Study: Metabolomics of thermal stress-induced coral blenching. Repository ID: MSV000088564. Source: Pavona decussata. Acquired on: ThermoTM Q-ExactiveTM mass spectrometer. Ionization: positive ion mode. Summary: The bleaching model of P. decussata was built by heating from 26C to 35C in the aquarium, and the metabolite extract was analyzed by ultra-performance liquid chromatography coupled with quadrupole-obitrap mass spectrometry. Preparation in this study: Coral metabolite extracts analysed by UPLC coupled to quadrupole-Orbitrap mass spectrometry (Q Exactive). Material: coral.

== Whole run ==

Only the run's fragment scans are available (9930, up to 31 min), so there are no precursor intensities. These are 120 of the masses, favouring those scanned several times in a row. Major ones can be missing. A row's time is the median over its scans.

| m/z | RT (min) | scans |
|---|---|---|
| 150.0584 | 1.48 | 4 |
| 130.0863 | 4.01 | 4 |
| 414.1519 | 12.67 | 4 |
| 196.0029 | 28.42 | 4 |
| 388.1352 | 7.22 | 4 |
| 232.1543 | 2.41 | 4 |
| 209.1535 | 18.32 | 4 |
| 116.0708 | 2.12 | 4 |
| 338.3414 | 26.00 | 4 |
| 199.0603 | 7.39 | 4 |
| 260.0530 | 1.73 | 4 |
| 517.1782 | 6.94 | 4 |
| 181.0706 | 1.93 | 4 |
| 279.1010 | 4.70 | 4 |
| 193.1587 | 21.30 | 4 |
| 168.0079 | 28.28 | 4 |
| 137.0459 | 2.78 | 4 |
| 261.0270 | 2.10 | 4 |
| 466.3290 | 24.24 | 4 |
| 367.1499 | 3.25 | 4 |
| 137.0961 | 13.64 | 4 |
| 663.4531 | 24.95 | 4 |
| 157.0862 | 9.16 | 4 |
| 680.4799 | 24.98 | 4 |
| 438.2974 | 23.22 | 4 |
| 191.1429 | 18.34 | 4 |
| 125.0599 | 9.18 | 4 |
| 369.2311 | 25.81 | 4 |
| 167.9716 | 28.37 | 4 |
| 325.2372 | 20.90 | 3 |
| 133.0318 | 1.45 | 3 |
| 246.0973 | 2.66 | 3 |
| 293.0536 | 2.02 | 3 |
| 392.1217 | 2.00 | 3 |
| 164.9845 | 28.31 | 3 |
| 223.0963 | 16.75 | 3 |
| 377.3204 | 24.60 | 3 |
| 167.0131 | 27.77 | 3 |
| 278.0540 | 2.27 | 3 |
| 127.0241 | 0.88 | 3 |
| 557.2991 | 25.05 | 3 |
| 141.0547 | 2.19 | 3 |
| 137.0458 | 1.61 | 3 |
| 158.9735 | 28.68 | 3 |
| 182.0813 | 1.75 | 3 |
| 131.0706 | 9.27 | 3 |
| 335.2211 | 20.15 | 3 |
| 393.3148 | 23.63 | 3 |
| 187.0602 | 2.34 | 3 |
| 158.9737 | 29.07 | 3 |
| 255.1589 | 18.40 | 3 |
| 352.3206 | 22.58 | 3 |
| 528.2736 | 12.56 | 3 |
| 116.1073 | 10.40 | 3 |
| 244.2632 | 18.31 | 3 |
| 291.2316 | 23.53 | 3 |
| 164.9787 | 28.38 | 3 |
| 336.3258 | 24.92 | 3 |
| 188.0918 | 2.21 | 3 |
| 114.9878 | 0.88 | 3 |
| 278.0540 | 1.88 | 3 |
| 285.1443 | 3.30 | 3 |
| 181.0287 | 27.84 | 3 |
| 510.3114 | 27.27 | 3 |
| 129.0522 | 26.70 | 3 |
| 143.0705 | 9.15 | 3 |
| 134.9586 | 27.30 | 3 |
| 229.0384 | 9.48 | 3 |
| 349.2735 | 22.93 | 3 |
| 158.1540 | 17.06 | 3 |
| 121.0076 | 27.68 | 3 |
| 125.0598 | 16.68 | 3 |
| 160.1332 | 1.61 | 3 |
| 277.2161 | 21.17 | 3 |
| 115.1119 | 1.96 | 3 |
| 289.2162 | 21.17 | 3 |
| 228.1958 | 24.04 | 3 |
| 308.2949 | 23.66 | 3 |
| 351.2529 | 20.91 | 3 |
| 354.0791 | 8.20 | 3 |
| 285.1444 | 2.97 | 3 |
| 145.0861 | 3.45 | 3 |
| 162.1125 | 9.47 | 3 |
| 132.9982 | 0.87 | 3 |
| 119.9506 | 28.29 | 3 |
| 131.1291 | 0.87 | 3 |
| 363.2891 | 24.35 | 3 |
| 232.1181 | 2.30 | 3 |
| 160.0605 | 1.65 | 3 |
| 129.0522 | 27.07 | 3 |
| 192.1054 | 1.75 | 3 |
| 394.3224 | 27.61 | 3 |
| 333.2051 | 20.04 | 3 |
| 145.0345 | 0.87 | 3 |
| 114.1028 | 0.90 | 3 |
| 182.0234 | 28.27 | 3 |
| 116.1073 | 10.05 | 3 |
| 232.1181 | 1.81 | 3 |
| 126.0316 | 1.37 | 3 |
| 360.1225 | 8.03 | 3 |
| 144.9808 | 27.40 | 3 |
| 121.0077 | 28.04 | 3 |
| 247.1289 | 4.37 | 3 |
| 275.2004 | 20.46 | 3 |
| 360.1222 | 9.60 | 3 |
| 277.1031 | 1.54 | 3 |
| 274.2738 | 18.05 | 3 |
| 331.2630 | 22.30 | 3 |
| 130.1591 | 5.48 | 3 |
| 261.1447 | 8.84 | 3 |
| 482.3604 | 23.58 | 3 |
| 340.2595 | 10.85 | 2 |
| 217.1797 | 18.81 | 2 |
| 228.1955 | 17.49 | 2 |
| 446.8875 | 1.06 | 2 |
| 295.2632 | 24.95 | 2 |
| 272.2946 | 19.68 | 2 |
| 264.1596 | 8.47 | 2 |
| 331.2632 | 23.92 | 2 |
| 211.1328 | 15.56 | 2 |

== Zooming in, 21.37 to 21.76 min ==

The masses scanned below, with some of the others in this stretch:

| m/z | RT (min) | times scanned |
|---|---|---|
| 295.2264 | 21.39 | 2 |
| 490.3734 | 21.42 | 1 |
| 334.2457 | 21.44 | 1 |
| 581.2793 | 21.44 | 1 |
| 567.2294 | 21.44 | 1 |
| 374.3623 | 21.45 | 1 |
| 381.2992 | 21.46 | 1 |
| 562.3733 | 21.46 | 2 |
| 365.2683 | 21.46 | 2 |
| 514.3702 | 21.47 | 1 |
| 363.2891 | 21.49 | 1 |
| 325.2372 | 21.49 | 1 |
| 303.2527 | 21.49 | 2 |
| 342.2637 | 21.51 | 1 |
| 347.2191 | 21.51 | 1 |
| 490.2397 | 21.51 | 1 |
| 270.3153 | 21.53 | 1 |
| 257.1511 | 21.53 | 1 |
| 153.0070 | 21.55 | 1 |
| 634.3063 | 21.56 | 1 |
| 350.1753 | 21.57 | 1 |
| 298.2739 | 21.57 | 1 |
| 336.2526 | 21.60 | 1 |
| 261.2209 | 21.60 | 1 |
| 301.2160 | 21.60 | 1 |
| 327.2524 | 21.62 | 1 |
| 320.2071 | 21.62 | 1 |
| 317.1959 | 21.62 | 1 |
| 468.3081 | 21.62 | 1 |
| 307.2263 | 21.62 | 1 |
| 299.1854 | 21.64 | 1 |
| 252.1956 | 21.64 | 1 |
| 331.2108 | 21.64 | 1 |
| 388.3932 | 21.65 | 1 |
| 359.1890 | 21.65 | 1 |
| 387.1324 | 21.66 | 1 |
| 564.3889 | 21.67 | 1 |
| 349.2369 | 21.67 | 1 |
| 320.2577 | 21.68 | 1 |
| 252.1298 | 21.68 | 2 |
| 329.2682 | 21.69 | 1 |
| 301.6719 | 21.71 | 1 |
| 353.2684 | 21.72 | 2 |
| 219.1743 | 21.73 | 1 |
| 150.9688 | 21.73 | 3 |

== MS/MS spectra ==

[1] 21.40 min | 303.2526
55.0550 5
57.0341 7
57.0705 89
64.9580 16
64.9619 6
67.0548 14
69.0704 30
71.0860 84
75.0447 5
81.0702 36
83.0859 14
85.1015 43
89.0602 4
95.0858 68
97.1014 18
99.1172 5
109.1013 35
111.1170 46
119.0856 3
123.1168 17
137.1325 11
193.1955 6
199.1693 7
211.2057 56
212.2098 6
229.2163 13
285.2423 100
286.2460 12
[M+H]+ of MG 14:0, C17H34O4; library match, given at the level the spectrum supports. (monoacylglycerol).
Annotated peaks:
- 285.2423: C17H33O3+ loss of H2O
- 229.2163: C14H29O2+ loss of C3H6O2
- 211.2057: C14H27O+ loss of C3H8O3
- 193.1955: C14H25+
- 137.1325: C10H17+
- 123.1168: C9H15+
- 111.1170: C8H15+
- 109.1013: C8H13+
- 99.1172: C7H15+
- 97.1014: C7H13+
- 95.0858: C7H11+
- 85.1015: C6H13+
- 83.0859: C6H11+
- 81.0702: C6H9+
- 75.0447: C3H7O2+
- 71.0860: C5H11+
- 69.0704: C5H9+
- 67.0548: C5H7+
- 57.0705: C4H9+
- 57.0341: C3H5O+
- 55.0550: C4H7+

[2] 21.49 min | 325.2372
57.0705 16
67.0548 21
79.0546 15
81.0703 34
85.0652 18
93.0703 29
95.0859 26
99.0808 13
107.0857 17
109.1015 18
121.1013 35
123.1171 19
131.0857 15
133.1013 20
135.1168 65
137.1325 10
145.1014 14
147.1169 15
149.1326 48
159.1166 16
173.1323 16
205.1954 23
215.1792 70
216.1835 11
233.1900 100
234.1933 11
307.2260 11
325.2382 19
Probably MG 16:3, C19H32O4, as [M+H]+. Confidence 0.86.
Annotated peaks:
- 325.2382: precursor
- 233.1900: C16H25O+ loss of C3H8O3
- 215.1792: C16H23+
- 205.1954: C15H25+
- 173.1323: C13H17+
- 159.1166: C12H15+
- 149.1326: C11H17+
- 147.1169: C11H15+
- 145.1014: C11H13+
- 137.1325: C10H17+
- 135.1168: C10H15+
- 133.1013: C10H13+
- 131.0857: C10H11+
- 123.1171: C9H15+
- 121.1013: C9H13+
- 109.1015: C8H13+
- 107.0857: C8H11+
- 99.0808: C6H11O+
- 95.0859: C7H11+
- 93.0703: C7H9+
- 85.0652: C5H9O+
- 81.0703: C6H9+
- 79.0546: C6H7+
- 67.0548: C5H7+
- 57.0705: C4H9+

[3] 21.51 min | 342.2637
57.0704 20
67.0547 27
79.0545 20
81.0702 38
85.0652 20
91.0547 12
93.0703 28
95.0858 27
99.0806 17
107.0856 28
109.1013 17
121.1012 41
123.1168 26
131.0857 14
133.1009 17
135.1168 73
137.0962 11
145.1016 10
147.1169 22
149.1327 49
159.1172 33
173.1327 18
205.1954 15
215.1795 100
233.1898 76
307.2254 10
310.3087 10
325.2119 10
Comes out with scan 2, and the two masses fit one molecule, C19H32O4, as [M+H]+ there and [M+NH4]+ here. A weak lead: MG 16:3, C19H32O4, [M+NH4]+. Confidence 0.83.
Annotated peaks:
- 233.1898: C16H25O+
- 215.1795: C16H23+
- 205.1954: C15H25+
- 173.1327: C13H17+
- 159.1172: C12H15+
- 149.1327: C11H17+
- 147.1169: C11H15+
- 145.1016: C11H13+
- 137.0962: C9H13O+
- 135.1168: C10H15+
- 133.1009: C10H13+
- 131.0857: C10H11+
- 123.1168: C9H15+
- 121.1012: C9H13+
- 109.1013: C8H13+
- 107.0856: C8H11+
- 99.0806: C6H11O+
- 95.0858: C7H11+
- 93.0703: C7H9+
- 91.0547: C7H7+
- 85.0652: C5H9O+
- 81.0702: C6H9+
- 79.0545: C6H7+
- 67.0547: C5H7+
- 57.0704: C4H9+

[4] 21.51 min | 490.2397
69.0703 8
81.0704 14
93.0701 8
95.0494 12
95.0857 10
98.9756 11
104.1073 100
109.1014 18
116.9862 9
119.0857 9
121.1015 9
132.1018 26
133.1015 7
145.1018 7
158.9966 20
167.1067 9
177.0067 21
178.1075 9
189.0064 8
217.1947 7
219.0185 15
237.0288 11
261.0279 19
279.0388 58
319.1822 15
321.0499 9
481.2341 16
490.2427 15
By mass alone: 145.1018 C11H13+, 133.1015 C10H13+, 121.1015 C9H13+, 119.0857 C9H11+, 109.1014 C8H13+, 104.1073 C5H14NO+, 95.0857 C7H11+, 95.0494 C6H7O+, 93.0701 C7H9+, 81.0704 C6H9+, 69.0703 C5H9+. Possible markers: 104.1073 (choline).

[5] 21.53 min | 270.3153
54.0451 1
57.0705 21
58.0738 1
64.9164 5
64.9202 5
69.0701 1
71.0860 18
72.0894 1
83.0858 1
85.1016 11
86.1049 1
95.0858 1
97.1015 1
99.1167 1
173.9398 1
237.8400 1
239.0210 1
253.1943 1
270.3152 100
The ion is C18H40N+. Confidence 1.00. Class: Organonitrogen compounds.
Annotated peaks:
- 270.3152: precursor
- 97.1015: C7H13+
- 85.1016: C6H13+
- 71.0860: C5H11+
- 57.0705: C4H9+

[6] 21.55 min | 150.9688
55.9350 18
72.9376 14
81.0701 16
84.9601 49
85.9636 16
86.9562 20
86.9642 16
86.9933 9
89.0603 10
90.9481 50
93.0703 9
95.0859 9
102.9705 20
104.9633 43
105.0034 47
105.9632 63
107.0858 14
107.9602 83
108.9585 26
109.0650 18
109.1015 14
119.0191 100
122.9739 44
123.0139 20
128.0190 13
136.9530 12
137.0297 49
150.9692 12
Losses from the precursor: CO to 122.9739, C2H2O to 108.9585, CH2O2 to 104.9633, C2H4O2 to 90.9481.

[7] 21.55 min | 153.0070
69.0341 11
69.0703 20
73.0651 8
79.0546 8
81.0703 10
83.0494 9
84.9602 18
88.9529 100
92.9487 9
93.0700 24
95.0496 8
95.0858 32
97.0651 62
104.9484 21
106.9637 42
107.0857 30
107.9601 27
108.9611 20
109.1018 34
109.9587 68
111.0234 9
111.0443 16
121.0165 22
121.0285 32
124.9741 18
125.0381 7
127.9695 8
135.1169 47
Unassigned.

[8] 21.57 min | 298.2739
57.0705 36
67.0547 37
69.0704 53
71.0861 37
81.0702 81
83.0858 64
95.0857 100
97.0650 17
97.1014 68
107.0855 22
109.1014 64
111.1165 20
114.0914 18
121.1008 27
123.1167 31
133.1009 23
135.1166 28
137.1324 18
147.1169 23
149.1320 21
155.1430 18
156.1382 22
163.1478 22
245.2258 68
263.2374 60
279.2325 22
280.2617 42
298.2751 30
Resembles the [M+H]+ spectrum of FA 18:2 (m/z 281.2475); the precursor differs by +H3N. That gives C18H36NO2+. Probably ammonia added, most simply the ammonium adduct of the same compound; the site is not known. The formula is firmer than the structure.
Annotated peaks:
- 298.2751: precursor
- 263.2374: C18H31O+ loss of H2O + NH3
- 245.2258: C18H29+ loss of 2 H2O + NH3
- 163.1478: C12H19+
- 156.1382: C9H18NO+
- 149.1320: C11H17+
- 147.1169: C11H15+
- 137.1324: C10H17+
- 135.1166: C10H15+
- 133.1009: C10H13+
- 123.1167: C9H15+
- 121.1008: C9H13+
- 114.0914: C6H12NO+
- 111.1165: C8H15+
- 109.1014: C8H13+
- 107.0855: C8H11+
- 97.1014: C7H13+
- 97.0650: C6H9O+
- 95.0857: C7H11+
- 83.0858: C6H11+
- 81.0702: C6H9+
- 71.0861: C5H11+
- 69.0704: C5H9+
- 67.0547: C5H7+
- 57.0705: C4H9+

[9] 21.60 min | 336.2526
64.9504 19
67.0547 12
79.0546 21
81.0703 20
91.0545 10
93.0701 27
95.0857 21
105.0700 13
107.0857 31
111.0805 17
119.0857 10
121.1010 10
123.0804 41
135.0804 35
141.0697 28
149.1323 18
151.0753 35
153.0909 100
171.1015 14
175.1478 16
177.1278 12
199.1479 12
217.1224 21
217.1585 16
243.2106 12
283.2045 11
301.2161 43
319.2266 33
The ion is C20H34NO3+. Confidence 1.00.
Annotated peaks:
- 319.2266: C20H31O3+ loss of NH3
- 301.2161: C20H29O2+ loss of H2O + NH3
- 243.2106: C18H27+ loss of C2H7NO3
- 217.1585: C15H21O+
- 177.1278: C12H17O+
- 175.1478: C13H19+
- 171.1015: C9H15O3+
- 153.0909: C9H13O2+
- 151.0753: C9H11O2+
- 149.1323: C11H17+
- 141.0697: C11H9+
- 135.0804: C9H11O+
- 123.0804: C8H11O+
- 121.1010: C9H13+
- 119.0857: C9H11+
- 111.0805: C7H11O+
- 107.0857: C8H11+
- 105.0700: C8H9+
- 95.0857: C7H11+
- 93.0701: C7H9+
- 91.0545: C7H7+
- 81.0703: C6H9+
- 79.0546: C6H7+
- 67.0547: C5H7+

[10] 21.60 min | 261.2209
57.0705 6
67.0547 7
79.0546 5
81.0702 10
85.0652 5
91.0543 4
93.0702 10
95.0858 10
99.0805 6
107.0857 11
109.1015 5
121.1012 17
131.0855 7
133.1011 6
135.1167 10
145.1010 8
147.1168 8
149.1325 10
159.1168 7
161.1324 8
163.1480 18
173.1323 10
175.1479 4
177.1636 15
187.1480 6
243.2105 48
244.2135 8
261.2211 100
The ion is C18H29O+. May be an in-source fragment. Confidence 1.00.
Annotated peaks:
- 261.2211: precursor
- 243.2105: C18H27+ loss of H2O
- 187.1480: C14H19+ loss of C4H10O
- 177.1636: C13H21+ loss of C5H8O
- 175.1479: C13H19+ loss of C5H10O
- 173.1323: C13H17+ loss of C5H12O
- 163.1480: C12H19+ loss of C6H10O
- 161.1324: C12H17+
- 159.1168: C12H15+
- 149.1325: C11H17+
- 147.1168: C11H15+
- 145.1010: C11H13+
- 135.1167: C10H15+
- 133.1011: C10H13+
- 131.0855: C10H11+
- 121.1012: C9H13+
- 109.1015: C8H13+
- 107.0857: C8H11+
- 99.0805: C6H11O+
- 95.0858: C7H11+
- 93.0702: C7H9+
- 91.0543: C7H7+
- 85.0652: C5H9O+
- 81.0702: C6H9+
- 79.0546: C6H7+
- 67.0547: C5H7+
- 57.0705: C4H9+

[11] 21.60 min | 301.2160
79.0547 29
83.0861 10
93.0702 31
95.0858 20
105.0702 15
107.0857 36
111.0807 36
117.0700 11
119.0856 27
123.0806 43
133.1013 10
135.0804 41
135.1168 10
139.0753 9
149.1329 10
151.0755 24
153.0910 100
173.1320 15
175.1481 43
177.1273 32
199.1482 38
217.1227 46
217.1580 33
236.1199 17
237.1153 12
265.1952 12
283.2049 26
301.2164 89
The ion is C20H29O2+. Confidence 0.99.
Annotated peaks:
- 301.2164: precursor
- 265.1952: C20H25+ loss of 2 H2O
- 217.1227: C14H17O2+ loss of C6H12
- 199.1482: C15H19+
- 177.1273: C12H17O+
- 175.1481: C13H19+
- 173.1320: C13H17+
- 153.0910: C9H13O2+
- 151.0755: C9H11O2+
- 149.1329: C11H17+
- 139.0753: C8H11O2+
- 135.1168: C10H15+
- 135.0804: C9H11O+
- 133.1013: C10H13+
- 123.0806: C8H11O+
- 119.0856: C9H11+
- 117.0700: C9H9+
- 111.0807: C7H11O+
- 107.0857: C8H11+
- 105.0702: C8H9+
- 95.0858: C7H11+
- 93.0702: C7H9+
- 83.0861: C6H11+
- 79.0547: C6H7+

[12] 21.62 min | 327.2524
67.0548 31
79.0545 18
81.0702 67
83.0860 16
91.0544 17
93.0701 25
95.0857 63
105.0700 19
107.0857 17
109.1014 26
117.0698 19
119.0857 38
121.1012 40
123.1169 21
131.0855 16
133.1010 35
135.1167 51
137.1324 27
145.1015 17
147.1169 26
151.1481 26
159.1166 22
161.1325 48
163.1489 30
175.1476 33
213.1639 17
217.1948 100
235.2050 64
A weak lead: MG 16:2, C19H34O4, [M+H]+. Confidence 0.66.
Annotated peaks:
- 217.1948: C16H25+
- 213.1639: C16H21+
- 175.1476: C13H19+
- 163.1489: C12H19+
- 161.1325: C12H17+
- 159.1166: C12H15+
- 151.1481: C11H19+
- 147.1169: C11H15+
- 145.1015: C11H13+
- 137.1324: C10H17+
- 135.1167: C10H15+
- 133.1010: C10H13+
- 131.0855: C10H11+
- 123.1169: C9H15+
- 121.1012: C9H13+
- 119.0857: C9H11+
- 117.0698: C9H9+
- 109.1014: C8H13+
- 107.0857: C8H11+
- 105.0700: C8H9+
- 95.0857: C7H11+
- 93.0701: C7H9+
- 91.0544: C7H7+
- 83.0860: C6H11+
- 81.0702: C6H9+
- 79.0545: C6H7+
- 67.0548: C5H7+

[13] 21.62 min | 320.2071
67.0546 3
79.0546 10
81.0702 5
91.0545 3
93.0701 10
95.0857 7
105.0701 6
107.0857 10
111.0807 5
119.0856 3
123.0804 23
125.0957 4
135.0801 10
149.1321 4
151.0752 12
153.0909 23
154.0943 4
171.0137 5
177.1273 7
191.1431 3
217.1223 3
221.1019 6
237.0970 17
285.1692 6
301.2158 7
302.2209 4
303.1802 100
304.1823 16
Precursor ion composition C15H30NO6+; no structure assigned.
Annotated peaks:
- 303.1802: C15H27O6+ loss of NH3
- 285.1692: C15H25O5+ loss of H2O + NH3
- 221.1019: C9H17O6+ loss of C6H13N
- 177.1273: C12H17O+
- 153.0909: C9H13O2+
- 151.0752: C9H11O2+
- 149.1321: C11H17+
- 135.0801: C9H11O+
- 123.0804: C8H11O+
- 111.0807: C7H11O+
- 107.0857: C8H11+
- 105.0701: C8H9+
- 95.0857: C7H11+
- 93.0701: C7H9+
- 81.0702: C6H9+
- 79.0546: C6H7+

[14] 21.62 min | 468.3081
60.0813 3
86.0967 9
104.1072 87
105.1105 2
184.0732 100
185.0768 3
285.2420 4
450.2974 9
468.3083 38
Lipid: LPC 14:0 (C22H46NO7P, [M+H]+).
Annotated peaks:
- 468.3083: precursor
- 450.2974: C22H45NO6P+ loss of H2O
- 184.0732: C5H15NO4P+
- 104.1072: C5H14NO+
- 86.0967: C5H12N+

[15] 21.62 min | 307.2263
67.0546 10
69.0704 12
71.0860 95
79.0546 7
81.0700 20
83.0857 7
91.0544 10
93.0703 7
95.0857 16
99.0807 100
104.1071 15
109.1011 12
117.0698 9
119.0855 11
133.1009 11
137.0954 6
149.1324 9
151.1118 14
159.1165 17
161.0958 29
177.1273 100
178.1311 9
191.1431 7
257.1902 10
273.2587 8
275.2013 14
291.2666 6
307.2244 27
The ion is C19H31O3+. Confidence 1.00.
Annotated peaks:
- 307.2244: precursor
- 275.2013: C18H27O2+ loss of CH4O
- 257.1902: C18H25O+
- 191.1431: C13H19O+
- 177.1273: C12H17O+
- 161.0958: C11H13O+
- 159.1165: C12H15+
- 151.1118: C10H15O+
- 149.1324: C11H17+
- 137.0954: C9H13O+
- 133.1009: C10H13+
- 119.0855: C9H11+
- 117.0698: C9H9+
- 109.1011: C8H13+
- 99.0807: C6H11O+
- 95.0857: C7H11+
- 93.0703: C7H9+
- 91.0544: C7H7+
- 83.0857: C6H11+
- 81.0700: C6H9+
- 79.0546: C6H7+
- 71.0860: C5H11+
- 69.0704: C5H9+
- 67.0546: C5H7+

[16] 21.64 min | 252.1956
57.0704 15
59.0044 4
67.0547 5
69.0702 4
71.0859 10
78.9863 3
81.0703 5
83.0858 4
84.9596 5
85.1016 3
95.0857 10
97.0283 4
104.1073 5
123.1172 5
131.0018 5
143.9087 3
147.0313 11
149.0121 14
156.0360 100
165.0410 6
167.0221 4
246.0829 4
Tentative composition C15H26NO2+. A better scan would help confirm this. Much of the strong signal is not assigned to this ion.

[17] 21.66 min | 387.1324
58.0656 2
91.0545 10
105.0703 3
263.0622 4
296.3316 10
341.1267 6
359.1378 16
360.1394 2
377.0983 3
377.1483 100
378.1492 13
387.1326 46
Losses from the precursor: CO to 359.1378. By mass alone: 91.0545 C7H7+.

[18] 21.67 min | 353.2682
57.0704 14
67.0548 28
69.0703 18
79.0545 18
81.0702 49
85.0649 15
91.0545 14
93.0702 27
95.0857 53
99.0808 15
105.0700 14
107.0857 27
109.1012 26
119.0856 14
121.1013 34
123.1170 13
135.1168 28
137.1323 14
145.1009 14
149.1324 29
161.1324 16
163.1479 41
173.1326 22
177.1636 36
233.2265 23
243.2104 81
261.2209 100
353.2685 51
The ion is C21H37O4+. Confidence 1.00. Class: Fatty Acyls.
Annotated peaks:
- 353.2685: precursor
- 261.2209: C18H29O+ loss of C3H8O3
- 243.2104: C18H27+
- 233.2265: C17H29+
- 177.1636: C13H21+
- 173.1326: C13H17+
- 163.1479: C12H19+
- 161.1324: C12H17+
- 149.1324: C11H17+
- 145.1009: C11H13+
- 137.1323: C10H17+
- 135.1168: C10H15+
- 123.1170: C9H15+
- 121.1013: C9H13+
- 119.0856: C9H11+
- 109.1012: C8H13+
- 107.0857: C8H11+
- 105.0700: C8H9+
- 99.0808: C6H11O+
- 95.0857: C7H11+
- 93.0702: C7H9+
- 91.0545: C7H7+
- 85.0649: C5H9O+
- 81.0702: C6H9+
- 79.0545: C6H7+
- 69.0703: C5H9+
- 67.0548: C5H7+
- 57.0704: C4H9+

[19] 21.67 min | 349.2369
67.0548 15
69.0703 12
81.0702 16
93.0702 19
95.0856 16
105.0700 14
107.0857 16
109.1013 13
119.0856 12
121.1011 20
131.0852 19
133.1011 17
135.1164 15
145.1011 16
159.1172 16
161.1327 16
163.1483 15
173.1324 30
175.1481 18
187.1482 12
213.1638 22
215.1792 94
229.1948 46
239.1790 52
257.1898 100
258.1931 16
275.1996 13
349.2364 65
The ion is C21H33O4+. Confidence 1.00.
Annotated peaks:
- 349.2364: precursor
- 257.1898: C18H25O+ loss of C3H8O3
- 239.1790: C18H23+
- 229.1948: C17H25+
- 215.1792: C16H23+
- 213.1638: C16H21+
- 187.1482: C14H19+
- 175.1481: C13H19+
- 173.1324: C13H17+
- 163.1483: C12H19+
- 161.1327: C12H17+
- 159.1172: C12H15+
- 145.1011: C11H13+
- 135.1164: C10H15+
- 133.1011: C10H13+
- 131.0852: C10H11+
- 121.1011: C9H13+
- 119.0856: C9H11+
- 109.1013: C8H13+
- 107.0857: C8H11+
- 105.0700: C8H9+
- 95.0856: C7H11+
- 93.0702: C7H9+
- 81.0702: C6H9+
- 69.0703: C5H9+
- 67.0548: C5H7+

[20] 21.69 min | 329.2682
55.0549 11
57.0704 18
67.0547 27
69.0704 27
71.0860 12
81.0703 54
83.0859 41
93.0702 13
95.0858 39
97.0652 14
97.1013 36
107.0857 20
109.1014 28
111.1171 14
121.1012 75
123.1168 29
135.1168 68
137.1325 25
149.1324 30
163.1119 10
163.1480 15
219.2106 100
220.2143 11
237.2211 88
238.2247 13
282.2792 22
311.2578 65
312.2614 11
The ion is C19H37O4+. Confidence 1.00. Class: Glycerolipids.
Annotated peaks:
- 311.2578: C19H35O3+ loss of H2O
- 237.2211: C16H29O+ loss of C3H8O3
- 219.2106: C16H27+
- 163.1480: C12H19+
- 163.1119: C11H15O+
- 149.1324: C11H17+
- 137.1325: C10H17+
- 135.1168: C10H15+
- 123.1168: C9H15+
- 121.1012: C9H13+
- 111.1171: C8H15+
- 109.1014: C8H13+
- 107.0857: C8H11+
- 97.1013: C7H13+
- 97.0652: C6H9O+
- 95.0858: C7H11+
- 93.0702: C7H9+
- 83.0859: C6H11+
- 81.0703: C6H9+
- 71.0860: C5H11+
- 69.0704: C5H9+
- 67.0547: C5H7+
- 57.0704: C4H9+
- 55.0549: C4H7+

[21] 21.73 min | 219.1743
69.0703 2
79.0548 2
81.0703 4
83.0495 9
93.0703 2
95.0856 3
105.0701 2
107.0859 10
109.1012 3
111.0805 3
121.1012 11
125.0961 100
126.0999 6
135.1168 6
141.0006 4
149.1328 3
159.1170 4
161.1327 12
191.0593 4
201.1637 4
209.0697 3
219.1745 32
Likely formula C15H22O ([M+H]+, ion C15H23O+). Confidence 0.90.
Annotated peaks:
- 219.1745: precursor
- 161.1327: C12H17+ loss of C3H6O
- 135.1168: C10H15+ loss of C5H8O
- 125.0961: C8H13O+ loss of C7H10
- 121.1012: C9H13+ loss of C6H10O
- 107.0859: C8H11+
- 83.0495: C5H7O+
- 81.0703: C6H9+
Possible structures for C15H22O [M+H]+ (probability):
- Curlone, C=C1C=CC(C(C)CC(=O)C=C(C)C)CC1, p=27%
- not listed, p=73%

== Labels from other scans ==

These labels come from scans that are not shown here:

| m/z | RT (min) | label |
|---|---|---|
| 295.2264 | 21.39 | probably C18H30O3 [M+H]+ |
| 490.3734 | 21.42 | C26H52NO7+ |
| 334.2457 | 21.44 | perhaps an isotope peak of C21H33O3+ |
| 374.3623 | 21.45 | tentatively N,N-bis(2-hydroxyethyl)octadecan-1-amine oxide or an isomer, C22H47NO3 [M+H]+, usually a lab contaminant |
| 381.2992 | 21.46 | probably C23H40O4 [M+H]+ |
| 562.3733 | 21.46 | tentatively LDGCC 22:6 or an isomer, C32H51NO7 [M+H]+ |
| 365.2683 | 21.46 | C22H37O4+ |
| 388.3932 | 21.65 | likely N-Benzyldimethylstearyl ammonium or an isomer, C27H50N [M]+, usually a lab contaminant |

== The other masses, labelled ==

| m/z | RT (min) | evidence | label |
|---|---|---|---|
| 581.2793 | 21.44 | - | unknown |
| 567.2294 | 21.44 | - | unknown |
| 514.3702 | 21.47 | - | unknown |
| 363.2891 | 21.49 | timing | probably [M+H-H2O]+ of the molecule that gives 381.2992 (C23H40O4) |
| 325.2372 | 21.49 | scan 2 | likely MG 16:3, C19H32O4 [M+H]+ |
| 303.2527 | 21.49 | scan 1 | putatively MG 14:0, C17H34O4 [M+H]+ |
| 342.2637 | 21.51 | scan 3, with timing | probably [M+NH4]+ of the molecule that gives 325.2372 (likely MG 16:3) |
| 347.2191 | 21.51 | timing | probably [M+Na]+ of the molecule that gives 325.2372 (likely MG 16:3) |
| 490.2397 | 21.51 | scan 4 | unknown |
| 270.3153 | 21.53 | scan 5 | C18H40N+ |
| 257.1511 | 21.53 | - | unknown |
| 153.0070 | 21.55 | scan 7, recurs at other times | unknown (perhaps background, or a peak's tail) |
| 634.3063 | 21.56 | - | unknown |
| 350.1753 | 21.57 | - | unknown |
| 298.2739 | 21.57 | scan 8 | C18H36NO2+ |
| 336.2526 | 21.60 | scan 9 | C20H34NO3+ |
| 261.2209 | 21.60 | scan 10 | C18H29O+ |
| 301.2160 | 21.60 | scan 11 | C20H29O2+ |
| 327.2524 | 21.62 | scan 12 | tentatively MG 16:2, C19H34O4 [M+H]+ |
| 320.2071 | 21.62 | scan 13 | C15H30NO6+ |
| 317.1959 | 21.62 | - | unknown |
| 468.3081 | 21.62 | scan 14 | LPC 14:0, C22H46NO7P [M+H]+ |
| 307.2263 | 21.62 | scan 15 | C19H31O3+ |
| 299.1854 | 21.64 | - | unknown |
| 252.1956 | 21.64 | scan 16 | tentatively C15H26NO2+ (the spectrum may be mixed) |
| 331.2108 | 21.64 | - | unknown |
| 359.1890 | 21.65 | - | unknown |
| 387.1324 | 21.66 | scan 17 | unknown |
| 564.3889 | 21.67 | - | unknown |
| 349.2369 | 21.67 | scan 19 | C21H33O4+ |
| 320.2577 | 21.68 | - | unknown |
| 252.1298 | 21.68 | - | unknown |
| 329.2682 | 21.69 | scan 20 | C19H37O4+ |
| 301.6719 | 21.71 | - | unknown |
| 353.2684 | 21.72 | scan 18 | C21H37O4+ |
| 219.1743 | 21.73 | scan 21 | probably C15H22O [M+H]+ |
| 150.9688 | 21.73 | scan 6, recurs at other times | unknown (perhaps background, or a peak's tail) |

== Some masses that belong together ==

- At 21.46 min, 2 masses probably come from one molecule, C23H40O4: 381.2992 [M+H]+ and 363.2891 [M+H-H2O]+.
- At 21.49 min, 3 masses probably come from one molecule, likely MG 16:3 (C19H32O4): 325.2372 [M+H]+, 347.2191 [M+Na]+ and 342.2637 [M+NH4]+.